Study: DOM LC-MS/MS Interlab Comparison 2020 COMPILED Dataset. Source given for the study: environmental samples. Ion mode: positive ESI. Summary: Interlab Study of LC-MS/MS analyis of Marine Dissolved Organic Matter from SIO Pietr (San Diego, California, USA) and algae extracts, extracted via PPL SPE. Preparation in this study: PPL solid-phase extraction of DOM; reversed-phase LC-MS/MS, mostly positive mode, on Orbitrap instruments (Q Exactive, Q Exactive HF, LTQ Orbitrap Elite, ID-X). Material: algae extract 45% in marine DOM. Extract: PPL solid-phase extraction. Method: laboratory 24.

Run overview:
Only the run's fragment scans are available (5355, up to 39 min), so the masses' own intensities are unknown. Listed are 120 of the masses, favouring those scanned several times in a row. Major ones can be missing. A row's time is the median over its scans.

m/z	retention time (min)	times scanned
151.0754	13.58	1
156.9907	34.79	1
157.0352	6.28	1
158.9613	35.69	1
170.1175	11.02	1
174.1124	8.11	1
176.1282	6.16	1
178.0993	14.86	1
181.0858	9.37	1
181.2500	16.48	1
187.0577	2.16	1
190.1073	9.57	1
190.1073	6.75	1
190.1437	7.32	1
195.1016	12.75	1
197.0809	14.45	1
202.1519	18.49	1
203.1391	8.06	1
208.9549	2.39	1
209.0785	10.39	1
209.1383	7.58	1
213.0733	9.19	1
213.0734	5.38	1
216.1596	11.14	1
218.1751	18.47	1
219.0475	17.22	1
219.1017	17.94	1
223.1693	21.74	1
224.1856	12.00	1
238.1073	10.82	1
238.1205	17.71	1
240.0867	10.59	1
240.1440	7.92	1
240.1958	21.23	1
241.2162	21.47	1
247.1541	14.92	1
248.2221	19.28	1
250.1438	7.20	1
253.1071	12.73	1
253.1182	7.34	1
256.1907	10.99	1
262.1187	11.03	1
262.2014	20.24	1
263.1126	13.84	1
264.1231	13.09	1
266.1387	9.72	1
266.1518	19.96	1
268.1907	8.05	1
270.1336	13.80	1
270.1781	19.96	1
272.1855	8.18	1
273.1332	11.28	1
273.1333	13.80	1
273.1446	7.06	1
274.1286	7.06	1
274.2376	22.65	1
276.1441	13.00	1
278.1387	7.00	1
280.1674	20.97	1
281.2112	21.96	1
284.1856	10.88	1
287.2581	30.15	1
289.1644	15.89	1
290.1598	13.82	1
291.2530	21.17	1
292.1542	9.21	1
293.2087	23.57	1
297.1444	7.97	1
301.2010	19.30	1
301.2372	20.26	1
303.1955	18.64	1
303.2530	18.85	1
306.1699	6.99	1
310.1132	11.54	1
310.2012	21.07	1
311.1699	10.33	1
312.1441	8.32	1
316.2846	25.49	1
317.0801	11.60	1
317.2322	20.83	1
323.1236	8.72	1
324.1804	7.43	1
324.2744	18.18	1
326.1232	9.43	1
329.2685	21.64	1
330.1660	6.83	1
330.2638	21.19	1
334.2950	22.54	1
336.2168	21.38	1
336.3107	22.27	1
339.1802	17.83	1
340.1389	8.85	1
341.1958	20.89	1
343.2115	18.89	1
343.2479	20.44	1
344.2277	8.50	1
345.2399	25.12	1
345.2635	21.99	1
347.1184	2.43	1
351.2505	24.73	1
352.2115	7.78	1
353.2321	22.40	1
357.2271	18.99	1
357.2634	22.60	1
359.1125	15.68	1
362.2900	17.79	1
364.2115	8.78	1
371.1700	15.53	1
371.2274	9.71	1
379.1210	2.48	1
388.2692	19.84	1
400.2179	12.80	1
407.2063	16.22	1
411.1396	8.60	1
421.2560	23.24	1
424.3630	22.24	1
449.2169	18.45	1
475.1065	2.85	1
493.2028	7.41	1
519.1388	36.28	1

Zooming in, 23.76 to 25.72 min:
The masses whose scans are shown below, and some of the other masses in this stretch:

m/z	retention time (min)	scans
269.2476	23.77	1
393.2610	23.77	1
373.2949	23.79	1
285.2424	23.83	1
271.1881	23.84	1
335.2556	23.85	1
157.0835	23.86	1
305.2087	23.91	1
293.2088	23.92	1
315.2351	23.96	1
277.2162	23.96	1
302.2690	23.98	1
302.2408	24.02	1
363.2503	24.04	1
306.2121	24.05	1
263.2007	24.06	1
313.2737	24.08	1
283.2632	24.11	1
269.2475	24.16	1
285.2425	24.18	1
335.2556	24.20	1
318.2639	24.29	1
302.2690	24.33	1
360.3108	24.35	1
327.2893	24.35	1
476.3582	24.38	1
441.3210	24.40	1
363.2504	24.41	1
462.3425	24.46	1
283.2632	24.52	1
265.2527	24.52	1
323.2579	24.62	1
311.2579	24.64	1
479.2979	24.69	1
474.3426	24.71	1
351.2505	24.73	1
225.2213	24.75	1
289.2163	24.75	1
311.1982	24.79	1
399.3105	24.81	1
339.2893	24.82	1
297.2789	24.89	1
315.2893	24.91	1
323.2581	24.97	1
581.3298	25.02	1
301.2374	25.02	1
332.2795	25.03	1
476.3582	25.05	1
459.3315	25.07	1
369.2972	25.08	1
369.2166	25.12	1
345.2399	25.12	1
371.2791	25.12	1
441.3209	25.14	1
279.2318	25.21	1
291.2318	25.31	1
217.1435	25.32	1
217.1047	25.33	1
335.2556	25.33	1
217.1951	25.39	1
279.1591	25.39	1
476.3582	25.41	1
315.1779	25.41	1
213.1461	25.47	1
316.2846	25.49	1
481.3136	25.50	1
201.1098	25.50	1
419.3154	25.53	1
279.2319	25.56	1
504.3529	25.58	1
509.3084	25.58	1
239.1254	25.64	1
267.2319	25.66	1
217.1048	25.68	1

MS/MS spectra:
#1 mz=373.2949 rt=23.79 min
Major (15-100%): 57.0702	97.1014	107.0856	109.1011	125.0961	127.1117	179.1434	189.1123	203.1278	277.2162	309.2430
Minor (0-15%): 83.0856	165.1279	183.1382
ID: Likely formula C21H40O5 ([M+H]+, ion C21H41O5+). Estimated probability 0.93.
Peaks:
  57.0702: C4H9+
  83.0856: C6H11+
  97.1014: C7H13+
  107.0856: C8H11+
  109.1011: C8H13+
  125.0961: C8H13O+
  127.1117: C8H15O+
  165.1279: C11H17O+
  179.1434: C12H19O+
  183.1382: C11H19O2+
  189.1123: C9H17O4+
  203.1278: C10H19O4+
  277.2162: C18H29O2+
  309.2430: C19H33O3+

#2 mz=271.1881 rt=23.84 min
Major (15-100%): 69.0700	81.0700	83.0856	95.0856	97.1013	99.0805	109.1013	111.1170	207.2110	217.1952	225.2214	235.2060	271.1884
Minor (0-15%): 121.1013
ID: Likely formula C13H28O4 ([M+Na]+, ion C13H28NaO4+). Estimated probability 0.82. Class: Organooxygen compounds. Another ion of the same compound would help confirm this.
Peaks:
  69.0700: C5H9+
  81.0700: C6H9+
  83.0856: C6H11+
  95.0856: C7H11+
  97.1013: C7H13+
  99.0805: C6H11O+
  109.1013: C8H13+
  111.1170: C8H15+
  121.1013: C9H13+
  271.1884: C13H28NaO4+ precursor

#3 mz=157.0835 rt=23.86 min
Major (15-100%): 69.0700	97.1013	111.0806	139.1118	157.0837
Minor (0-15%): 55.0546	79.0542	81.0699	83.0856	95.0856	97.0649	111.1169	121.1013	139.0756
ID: Tentative composition C6H14NaO3+. A better scan would help confirm this.

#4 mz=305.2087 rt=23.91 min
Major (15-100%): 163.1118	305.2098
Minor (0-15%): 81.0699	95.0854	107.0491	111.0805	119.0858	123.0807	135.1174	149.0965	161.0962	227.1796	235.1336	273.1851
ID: The ion is C17H30NaO3+. Another ion of the same compound would help confirm this. Estimated probability 0.97.
Peaks:
  81.0699: C6H9+
  95.0854: C7H11+
  107.0491: C7H7O+
  111.0805: C7H11O+
  119.0858: C9H11+
  123.0807: C8H11O+
  135.1174: C10H15+
  149.0965: C10H13O+
  161.0962: C11H13O+
  163.1118: C11H15O+
  227.1796: C17H23+
  305.2098: C17H30NaO3+ precursor

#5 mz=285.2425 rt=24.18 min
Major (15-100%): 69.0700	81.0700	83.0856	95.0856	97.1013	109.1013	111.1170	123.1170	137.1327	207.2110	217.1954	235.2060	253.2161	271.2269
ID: Level 3: related to the [M+H]+ ion of Nephrosteranic acid, CCCCCCCCCCCC1OC(=O)C(C)C1C(=O)O, with +H2 -O (-13.9793 Da). (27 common, 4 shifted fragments) Formula C17H32O3, [M+H]+. The formula is firmer than the structure.
Peaks:
  69.0700: C5H9+
  81.0700: C6H9+
  83.0856: C6H11+
  95.0856: C7H11+
  97.1013: C7H13+
  109.1013: C8H13+
  123.1170: C9H15+
  137.1327: C10H17+
  207.2110: C15H27+ loss of C2H6O3
  217.1954: C16H25+
  235.2060: C16H27O+

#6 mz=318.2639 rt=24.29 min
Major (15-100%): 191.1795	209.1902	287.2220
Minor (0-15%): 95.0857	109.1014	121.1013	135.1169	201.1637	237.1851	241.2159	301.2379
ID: Likely formula C17H32O4 ([M+NH4]+, ion C17H36NO4+). Estimated probability 0.95.
Peaks:
  95.0857: C7H11+
  109.1014: C8H13+
  121.1013: C9H13+
  135.1169: C10H15+
  191.1795: C14H23+
  201.1637: C15H21+
  209.1902: C14H25O+
  237.1851: C15H25O2+
  241.2159: C15H29O2+ loss of C2H7NO2
  287.2220: C16H31O4+ loss of CH5N
  301.2379: C17H33O4+ loss of NH3

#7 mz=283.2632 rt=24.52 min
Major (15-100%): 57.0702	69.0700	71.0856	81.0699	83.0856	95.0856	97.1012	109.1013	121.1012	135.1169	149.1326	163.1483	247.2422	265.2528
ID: The ion is C18H35O2+. Estimated probability 1.00.
Peaks:
  57.0702: C4H9+
  69.0700: C5H9+
  71.0856: C5H11+
  81.0699: C6H9+
  83.0856: C6H11+
  95.0856: C7H11+
  97.1012: C7H13+
  109.1013: C8H13+
  121.1012: C9H13+
  135.1169: C10H15+
  149.1326: C11H17+
  247.2422: C18H31+ loss of 2 H2O
  265.2528: C18H33O+ loss of H2O

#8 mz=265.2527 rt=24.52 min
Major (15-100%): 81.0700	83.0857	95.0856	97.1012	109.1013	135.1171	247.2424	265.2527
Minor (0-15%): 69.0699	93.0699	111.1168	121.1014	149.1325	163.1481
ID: The ion is C18H33O+. Estimated probability 1.00. Class: Fatty Acyls.
Peaks:
  69.0699: C5H9+
  81.0700: C6H9+
  83.0857: C6H11+
  93.0699: C7H9+
  95.0856: C7H11+
  97.1012: C7H13+
  109.1013: C8H13+
  111.1168: C8H15+
  121.1014: C9H13+
  135.1171: C10H15+
  149.1325: C11H17+
  163.1481: C12H19+
  247.2424: C18H31+ loss of H2O
  265.2527: C18H33O+ precursor

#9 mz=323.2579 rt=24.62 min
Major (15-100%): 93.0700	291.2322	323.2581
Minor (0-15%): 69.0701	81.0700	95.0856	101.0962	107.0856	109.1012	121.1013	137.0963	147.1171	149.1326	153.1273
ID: The ion is C20H35O3+. Estimated probability 1.00.
Peaks:
  69.0701: C5H9+
  81.0700: C6H9+
  93.0700: C7H9+
  95.0856: C7H11+
  101.0962: C6H13O+
  107.0856: C8H11+
  109.1012: C8H13+
  121.1013: C9H13+
  137.0963: C9H13O+
  147.1171: C11H15+
  149.1326: C11H17+
  153.1273: C10H17O+
  291.2322: C19H31O2+ loss of CH4O
  323.2581: C20H35O3+ precursor

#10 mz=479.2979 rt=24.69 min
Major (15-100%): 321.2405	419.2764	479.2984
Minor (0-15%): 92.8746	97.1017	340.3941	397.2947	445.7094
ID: Likely formula C25H44O7 ([M+Na]+, ion C25H44NaO7+). Estimated probability 0.97.
Peaks:
  97.1017: C7H13+
  321.2405: C18H34NaO3+
  397.2947: C23H41O5+ loss of C2H3NaO2
  419.2764: C23H40NaO5+ loss of C2H4O2
  479.2984: C25H44NaO7+ precursor

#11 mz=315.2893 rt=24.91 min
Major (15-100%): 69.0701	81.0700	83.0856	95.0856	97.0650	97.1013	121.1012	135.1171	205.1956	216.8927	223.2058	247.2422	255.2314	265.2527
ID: Likely formula C19H38O3 ([M+H]+, ion C19H39O3+). Estimated probability 0.99. Class: Fatty Acyls.
Peaks:
  69.0701: C5H9+
  81.0700: C6H9+
  83.0856: C6H11+
  95.0856: C7H11+
  97.0650: C6H9O+
  97.1013: C7H13+
  121.1012: C9H13+
  135.1171: C10H15+
  247.2422: C18H31+
  255.2314: C16H31O2+ loss of C3H8O
  265.2527: C18H33O+

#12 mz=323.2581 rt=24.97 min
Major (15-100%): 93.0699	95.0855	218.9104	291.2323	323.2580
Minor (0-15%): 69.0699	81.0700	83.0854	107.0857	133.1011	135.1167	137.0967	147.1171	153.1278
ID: The ion is C20H35O3+. Estimated probability 1.00.
Peaks:
  69.0699: C5H9+
  81.0700: C6H9+
  83.0854: C6H11+
  93.0699: C7H9+
  95.0855: C7H11+
  107.0857: C8H11+
  133.1011: C10H13+
  135.1167: C10H15+
  137.0967: C9H13O+
  147.1171: C11H15+
  153.1278: C10H17O+
  291.2323: C19H31O2+ loss of CH4O
  323.2580: C20H35O3+ precursor

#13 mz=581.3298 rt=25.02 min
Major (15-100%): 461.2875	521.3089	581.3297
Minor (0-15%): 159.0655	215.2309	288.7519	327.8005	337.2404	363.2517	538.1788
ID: Likely formula C29H50O10 ([M+Na]+, ion C29H50NaO10+). Estimated probability 0.97.
Peaks:
  159.0655: C7H11O4+
  363.2517: C20H36NaO4+
  461.2875: C25H42NaO6+
  521.3089: C27H46NaO8+ loss of C2H4O2
  581.3297: C29H50NaO10+ precursor

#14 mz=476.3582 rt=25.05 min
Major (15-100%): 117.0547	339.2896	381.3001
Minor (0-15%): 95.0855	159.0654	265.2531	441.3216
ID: Likely formula C25H46O7 ([M+NH4]+, ion C25H50NO7+). Estimated probability 0.99.
Structure candidates for C25H46O7 [M+NH4]+, most likely first:
  CCCCCCCCCCCCCCCC(CC(=O)OC(CO)COC(C)=O)OC(C)=O: 9%
  other: 91%
Peaks:
  95.0855: C7H11+
  117.0547: C5H9O3+
  159.0654: C7H11O4+
  265.2531: C18H33O+
  339.2896: C21H39O3+
  381.3001: C23H41O4+
  441.3216: C25H45O6+ loss of H2O + NH3

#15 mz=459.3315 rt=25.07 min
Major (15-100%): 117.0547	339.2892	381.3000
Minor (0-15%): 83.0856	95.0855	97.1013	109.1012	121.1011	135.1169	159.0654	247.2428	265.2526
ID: Elutes with scan 14, and together they fit one molecule, C25H46O7, as [M+NH4]+ there and [M+H]+ here. So this ion is probably C25H47O7+.
Structure candidates for C25H46O7 [M+H]+, most likely first:
  CCCCCCCCCCCCCCCC(CC(=O)OC(CO)COC(C)=O)OC(C)=O: 9%
  other: 91%
Peaks:
  83.0856: C6H11+
  95.0855: C7H11+
  97.1013: C7H13+
  109.1012: C8H13+
  117.0547: C5H9O3+
  121.1011: C9H13+
  135.1169: C10H15+
  159.0654: C7H11O4+
  247.2428: C18H31+
  265.2526: C18H33O+
  339.2892: C21H39O3+
  381.3000: C23H41O4+ loss of C2H6O3

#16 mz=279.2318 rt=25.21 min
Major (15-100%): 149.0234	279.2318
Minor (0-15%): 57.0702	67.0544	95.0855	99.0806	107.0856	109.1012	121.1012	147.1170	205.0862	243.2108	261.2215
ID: The ion is C18H31O2+. A better scan would help confirm this. Much of the strong signal is not assigned to this ion.

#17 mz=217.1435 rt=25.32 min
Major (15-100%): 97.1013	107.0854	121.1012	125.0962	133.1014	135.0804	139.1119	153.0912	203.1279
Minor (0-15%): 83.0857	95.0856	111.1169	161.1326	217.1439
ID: [M+H]+ of C11H20O4; a weak lead is Dimethyl azelate, COC(=O)CCCCCCCC(=O)OC or something close to it. Estimated probability 0.52. Class: Fatty Acyls.
Structure candidates for C11H20O4 [M+H]+, most likely first:
  Dimethyl azelate, COC(=O)CCCCCCCC(=O)OC: 39%
  10-Methoxy-10-oxodecanoic acid, COC(=O)CCCCCCCCC(=O)O: 4%
  other: 57%
Peaks:
  83.0857: C6H11+
  95.0856: C7H11+
  97.1013: C7H13+
  107.0854: C8H11+
  111.1169: C8H15+
  121.1012: C9H13+
  125.0962: C8H13O+ loss of C3H8O3
  133.1014: C10H13+
  135.0804: C9H11O+
  139.1119: C9H15O+ loss of C2H6O3
  153.0912: C9H13O2+
  203.1279: C10H19O4+ loss of CH2
  217.1439: C11H21O4+ precursor

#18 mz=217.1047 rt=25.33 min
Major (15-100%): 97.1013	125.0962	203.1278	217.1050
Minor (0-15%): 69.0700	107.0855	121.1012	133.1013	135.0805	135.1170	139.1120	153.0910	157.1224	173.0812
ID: By mass alone: 173.0812 C8H13O4+, 133.1013 C10H13+, 107.0855 C8H11+.

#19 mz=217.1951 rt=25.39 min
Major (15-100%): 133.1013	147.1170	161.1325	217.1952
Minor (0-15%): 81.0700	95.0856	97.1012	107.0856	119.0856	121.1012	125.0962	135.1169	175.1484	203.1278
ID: The ion is C16H25+. Estimated probability 1.00.
Peaks:
  81.0700: C6H9+
  95.0856: C7H11+
  97.1012: C7H13+
  107.0856: C8H11+
  119.0856: C9H11+ loss of C7H14
  121.1012: C9H13+ loss of C7H12
  133.1013: C10H13+ loss of C6H12
  135.1169: C10H15+ loss of C6H10
  147.1170: C11H15+ loss of C5H10
  161.1325: C12H17+ loss of C4H8
  175.1484: C13H19+ loss of C3H6
  217.1952: C16H25+ precursor

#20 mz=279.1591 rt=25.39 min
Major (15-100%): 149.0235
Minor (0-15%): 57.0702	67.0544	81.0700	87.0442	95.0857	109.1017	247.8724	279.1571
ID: Likely formula C16H22O4 ([M+H]+, ion C16H23O4+). Estimated probability 0.96. Class: Benzene and substituted derivatives.
Peaks:
  57.0702: C4H9+
  67.0544: C5H7+
  81.0700: C6H9+
  87.0442: C4H7O2+
  95.0857: C7H11+
  109.1017: C8H13+
  149.0235: C8H5O3+
  279.1571: C16H23O4+ precursor

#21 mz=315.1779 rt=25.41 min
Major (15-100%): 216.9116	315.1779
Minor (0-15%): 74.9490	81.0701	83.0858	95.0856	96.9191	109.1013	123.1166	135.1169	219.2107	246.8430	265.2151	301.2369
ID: By mass alone: 135.1169 C10H15+, 123.1166 C9H15+, 109.1013 C8H13+, 95.0856 C7H11+, 83.0858 C6H11+, 81.0701 C6H9+.

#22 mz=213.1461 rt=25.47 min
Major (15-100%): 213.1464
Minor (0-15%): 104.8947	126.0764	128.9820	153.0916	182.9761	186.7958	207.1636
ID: The ion is C10H22NaO3+. Another ion of the same compound would help confirm this.

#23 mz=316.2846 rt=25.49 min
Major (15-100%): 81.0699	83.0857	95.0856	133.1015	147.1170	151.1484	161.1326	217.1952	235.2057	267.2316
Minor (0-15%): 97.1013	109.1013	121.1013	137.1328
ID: Likely formula C18H34O3 ([M+NH4]+, ion C18H38NO3+). Estimated probability 0.99. Class: Fatty Acyls.
Peaks:
  81.0699: C6H9+
  83.0857: C6H11+
  95.0856: C7H11+
  97.1013: C7H13+
  109.1013: C8H13+
  121.1013: C9H13+
  133.1015: C10H13+
  137.1328: C10H17+
  147.1170: C11H15+
  151.1484: C11H19+
  161.1326: C12H17+
  217.1952: C16H25+
  235.2057: C16H27O+
  267.2316: C17H31O2+

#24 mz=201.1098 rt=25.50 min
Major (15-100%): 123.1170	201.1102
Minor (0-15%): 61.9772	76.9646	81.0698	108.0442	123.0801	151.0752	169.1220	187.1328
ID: Tentative composition C8H18NaO4+. The call may need more than this one scan.

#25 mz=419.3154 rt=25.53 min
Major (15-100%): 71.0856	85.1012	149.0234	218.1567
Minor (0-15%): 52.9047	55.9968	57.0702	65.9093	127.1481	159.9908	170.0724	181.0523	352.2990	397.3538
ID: Candidate ion formulas, none certain: C26H43O4+ 0.78. Assuming C26H43O4+: fragment formulas: 149.0234 C8H5O3+, 127.1481 C9H19+, 85.1012 C6H13+, 71.0856 C5H11+, 57.0702 C4H9+.

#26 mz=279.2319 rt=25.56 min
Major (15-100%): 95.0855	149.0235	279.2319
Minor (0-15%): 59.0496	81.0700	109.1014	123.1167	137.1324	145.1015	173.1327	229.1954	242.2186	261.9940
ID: The ion is C18H31O2+. A better scan would help confirm this. Much of the strong signal is not assigned to this ion.

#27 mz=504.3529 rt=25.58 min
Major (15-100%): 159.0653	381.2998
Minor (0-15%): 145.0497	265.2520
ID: Likely formula C26H46O8 ([M+NH4]+, ion C26H50NO8+). Estimated probability 0.92.
Peaks:
  145.0497: C6H9O4+
  159.0653: C7H11O4+
  265.2520: C18H33O+
  381.2998: C23H41O4+

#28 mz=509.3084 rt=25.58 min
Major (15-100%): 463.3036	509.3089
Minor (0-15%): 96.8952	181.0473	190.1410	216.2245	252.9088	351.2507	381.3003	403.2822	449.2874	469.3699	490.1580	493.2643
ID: Elutes with scan 27, and the two masses fit one molecule, C26H46O8, as [M+NH4]+ there and [M+Na]+ here. The ion is then C26H46NaO8+.
Peaks:
  181.0473: C7H10NaO4+
  351.2507: C19H36NaO4+
  381.3003: C23H41O4+
  403.2822: C23H40NaO4+
  449.2874: C24H42NaO6+ loss of C2H4O2
  463.3036: C25H44NaO6+ loss of CH2O2
  509.3089: C26H46NaO8+ precursor

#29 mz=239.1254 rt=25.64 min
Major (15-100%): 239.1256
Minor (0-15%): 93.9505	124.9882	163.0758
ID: The ion is C11H20NaO4+. Another ion of the same compound would help confirm this.

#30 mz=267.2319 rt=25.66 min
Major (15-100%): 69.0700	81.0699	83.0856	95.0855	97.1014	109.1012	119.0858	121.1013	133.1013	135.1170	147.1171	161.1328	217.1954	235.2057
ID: A weak lead: FA 16:1;O methyl ester, C17H32O3, [M+H-H2O]+. Estimated probability 0.55.
Peaks:
  69.0700: C5H9+
  81.0699: C6H9+
  83.0856: C6H11+
  95.0855: C7H11+
  97.1014: C7H13+
  109.1012: C8H13+
  119.0858: C9H11+
  121.1013: C9H13+
  133.1013: C10H13+
  135.1170: C10H15+
  217.1954: C16H25+
  235.2057: C16H27O+ loss of CH4O

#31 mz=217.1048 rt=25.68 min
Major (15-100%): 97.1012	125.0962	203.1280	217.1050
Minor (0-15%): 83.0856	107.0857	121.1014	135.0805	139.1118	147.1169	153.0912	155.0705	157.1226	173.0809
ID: By mass alone: 173.0809 C8H13O4+, 107.0857 C8H11+.

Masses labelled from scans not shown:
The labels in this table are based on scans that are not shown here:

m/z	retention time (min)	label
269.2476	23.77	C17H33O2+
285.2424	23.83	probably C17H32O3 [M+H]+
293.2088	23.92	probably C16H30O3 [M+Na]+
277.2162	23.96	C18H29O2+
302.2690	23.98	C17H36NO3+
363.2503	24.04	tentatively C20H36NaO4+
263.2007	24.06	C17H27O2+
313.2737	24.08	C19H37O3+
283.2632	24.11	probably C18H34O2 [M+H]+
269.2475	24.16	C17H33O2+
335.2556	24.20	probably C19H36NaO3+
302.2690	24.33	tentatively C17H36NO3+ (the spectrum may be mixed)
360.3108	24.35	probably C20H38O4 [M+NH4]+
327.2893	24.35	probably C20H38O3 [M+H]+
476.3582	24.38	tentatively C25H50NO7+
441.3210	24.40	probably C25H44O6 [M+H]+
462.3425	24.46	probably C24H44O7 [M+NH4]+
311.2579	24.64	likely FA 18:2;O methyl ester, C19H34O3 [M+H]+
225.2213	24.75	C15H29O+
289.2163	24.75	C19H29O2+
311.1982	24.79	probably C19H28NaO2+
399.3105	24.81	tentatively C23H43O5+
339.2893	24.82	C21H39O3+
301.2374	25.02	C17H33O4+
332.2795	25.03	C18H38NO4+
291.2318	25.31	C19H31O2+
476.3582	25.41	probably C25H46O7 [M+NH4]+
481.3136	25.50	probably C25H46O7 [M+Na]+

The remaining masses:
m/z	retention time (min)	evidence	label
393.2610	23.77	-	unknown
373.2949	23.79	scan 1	probably C21H40O5 [M+H]+
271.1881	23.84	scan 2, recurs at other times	probably C13H28O4 [M+Na]+ (perhaps background, or a peak's tail)
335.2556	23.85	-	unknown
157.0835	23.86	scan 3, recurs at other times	tentatively C6H14NaO3+ (perhaps background, or a peak's tail)
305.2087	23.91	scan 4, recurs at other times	probably C17H30NaO3+ (perhaps background, or a peak's tail)
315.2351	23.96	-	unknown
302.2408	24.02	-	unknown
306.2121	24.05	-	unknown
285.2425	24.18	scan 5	probably C17H32O3 [M+H]+
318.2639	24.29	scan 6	probably C17H32O4 [M+NH4]+
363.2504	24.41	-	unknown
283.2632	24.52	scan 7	C18H35O2+
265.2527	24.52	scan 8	C18H33O+
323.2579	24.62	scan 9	C20H35O3+
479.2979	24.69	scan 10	probably C25H44O7 [M+Na]+
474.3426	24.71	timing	probably [M+NH4]+ of the molecule that gives 479.2979 (C25H44O7)
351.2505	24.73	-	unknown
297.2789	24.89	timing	probably [M+H-H2O]+ of the molecule that gives 315.2893 (C19H38O3)
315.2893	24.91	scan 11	probably C19H38O3 [M+H]+
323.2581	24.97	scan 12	C20H35O3+
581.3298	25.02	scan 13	probably C29H50O10 [M+Na]+
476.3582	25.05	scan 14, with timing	probably [M+NH4]+ of the molecule that gives 459.3315 (C25H46O7)
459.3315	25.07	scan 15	probably C25H46O7 [M+H]+
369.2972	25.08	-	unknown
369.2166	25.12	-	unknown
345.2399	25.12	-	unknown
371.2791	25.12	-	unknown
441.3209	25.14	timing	probably [M+H-H2O]+ of the molecule that gives 459.3315 (C25H46O7)
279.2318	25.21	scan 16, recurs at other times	probably C18H31O2+ (the spectrum may be mixed) (perhaps background, or a peak's tail)
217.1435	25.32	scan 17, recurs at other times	tentatively Dimethyl azelate or an isomer, C11H20O4 [M+H]+ (perhaps background, or a peak's tail)
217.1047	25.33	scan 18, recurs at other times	unknown (perhaps background, or a peak's tail)
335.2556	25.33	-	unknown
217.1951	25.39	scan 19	C16H25+
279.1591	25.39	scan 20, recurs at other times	probably C16H22O4 [M+H]+ (perhaps background, or a peak's tail)
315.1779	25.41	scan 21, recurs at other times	unknown (perhaps background, or a peak's tail)
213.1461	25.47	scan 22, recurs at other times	probably C10H22NaO3+ (perhaps background, or a peak's tail)
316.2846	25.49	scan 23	probably C18H34O3 [M+NH4]+
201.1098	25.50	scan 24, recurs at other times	tentatively C8H18NaO4+ (perhaps background, or a peak's tail)
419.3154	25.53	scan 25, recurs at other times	unknown (perhaps background, or a peak's tail)
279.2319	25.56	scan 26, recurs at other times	probably C18H31O2+ (the spectrum may be mixed) (perhaps background, or a peak's tail)
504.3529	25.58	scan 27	probably C26H46O8 [M+NH4]+
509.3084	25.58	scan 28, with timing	probably [M+Na]+ of the molecule that gives 504.3529 (C26H46O8)
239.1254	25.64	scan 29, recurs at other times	probably C11H20NaO4+ (perhaps background, or a peak's tail)
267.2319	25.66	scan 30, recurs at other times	tentatively FA 16:1;O methyl ester, C17H32O3 [M+H-H2O]+ (perhaps background, or a peak's tail)
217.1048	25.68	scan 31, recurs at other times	unknown (perhaps background, or a peak's tail)

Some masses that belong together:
- At 24.69 min, 2 masses probably come from one molecule, C25H44O7: 479.2979 [M+Na]+ and 474.3426 [M+NH4]+.
- At 24.91 min, 2 masses probably come from one molecule, C19H38O3: 315.2893 [M+H]+ and 297.2789 [M+H-H2O]+.
- At 25.07 min, 3 masses probably come from one molecule, C25H46O7: 459.3315 [M+H]+, 476.3582 [M+NH4]+ and 441.3209 [M+H-H2O]+.
- At 25.58 min, 2 masses probably come from one molecule, C26H46O8: 504.3529 [M+NH4]+ and 509.3084 [M+Na]+.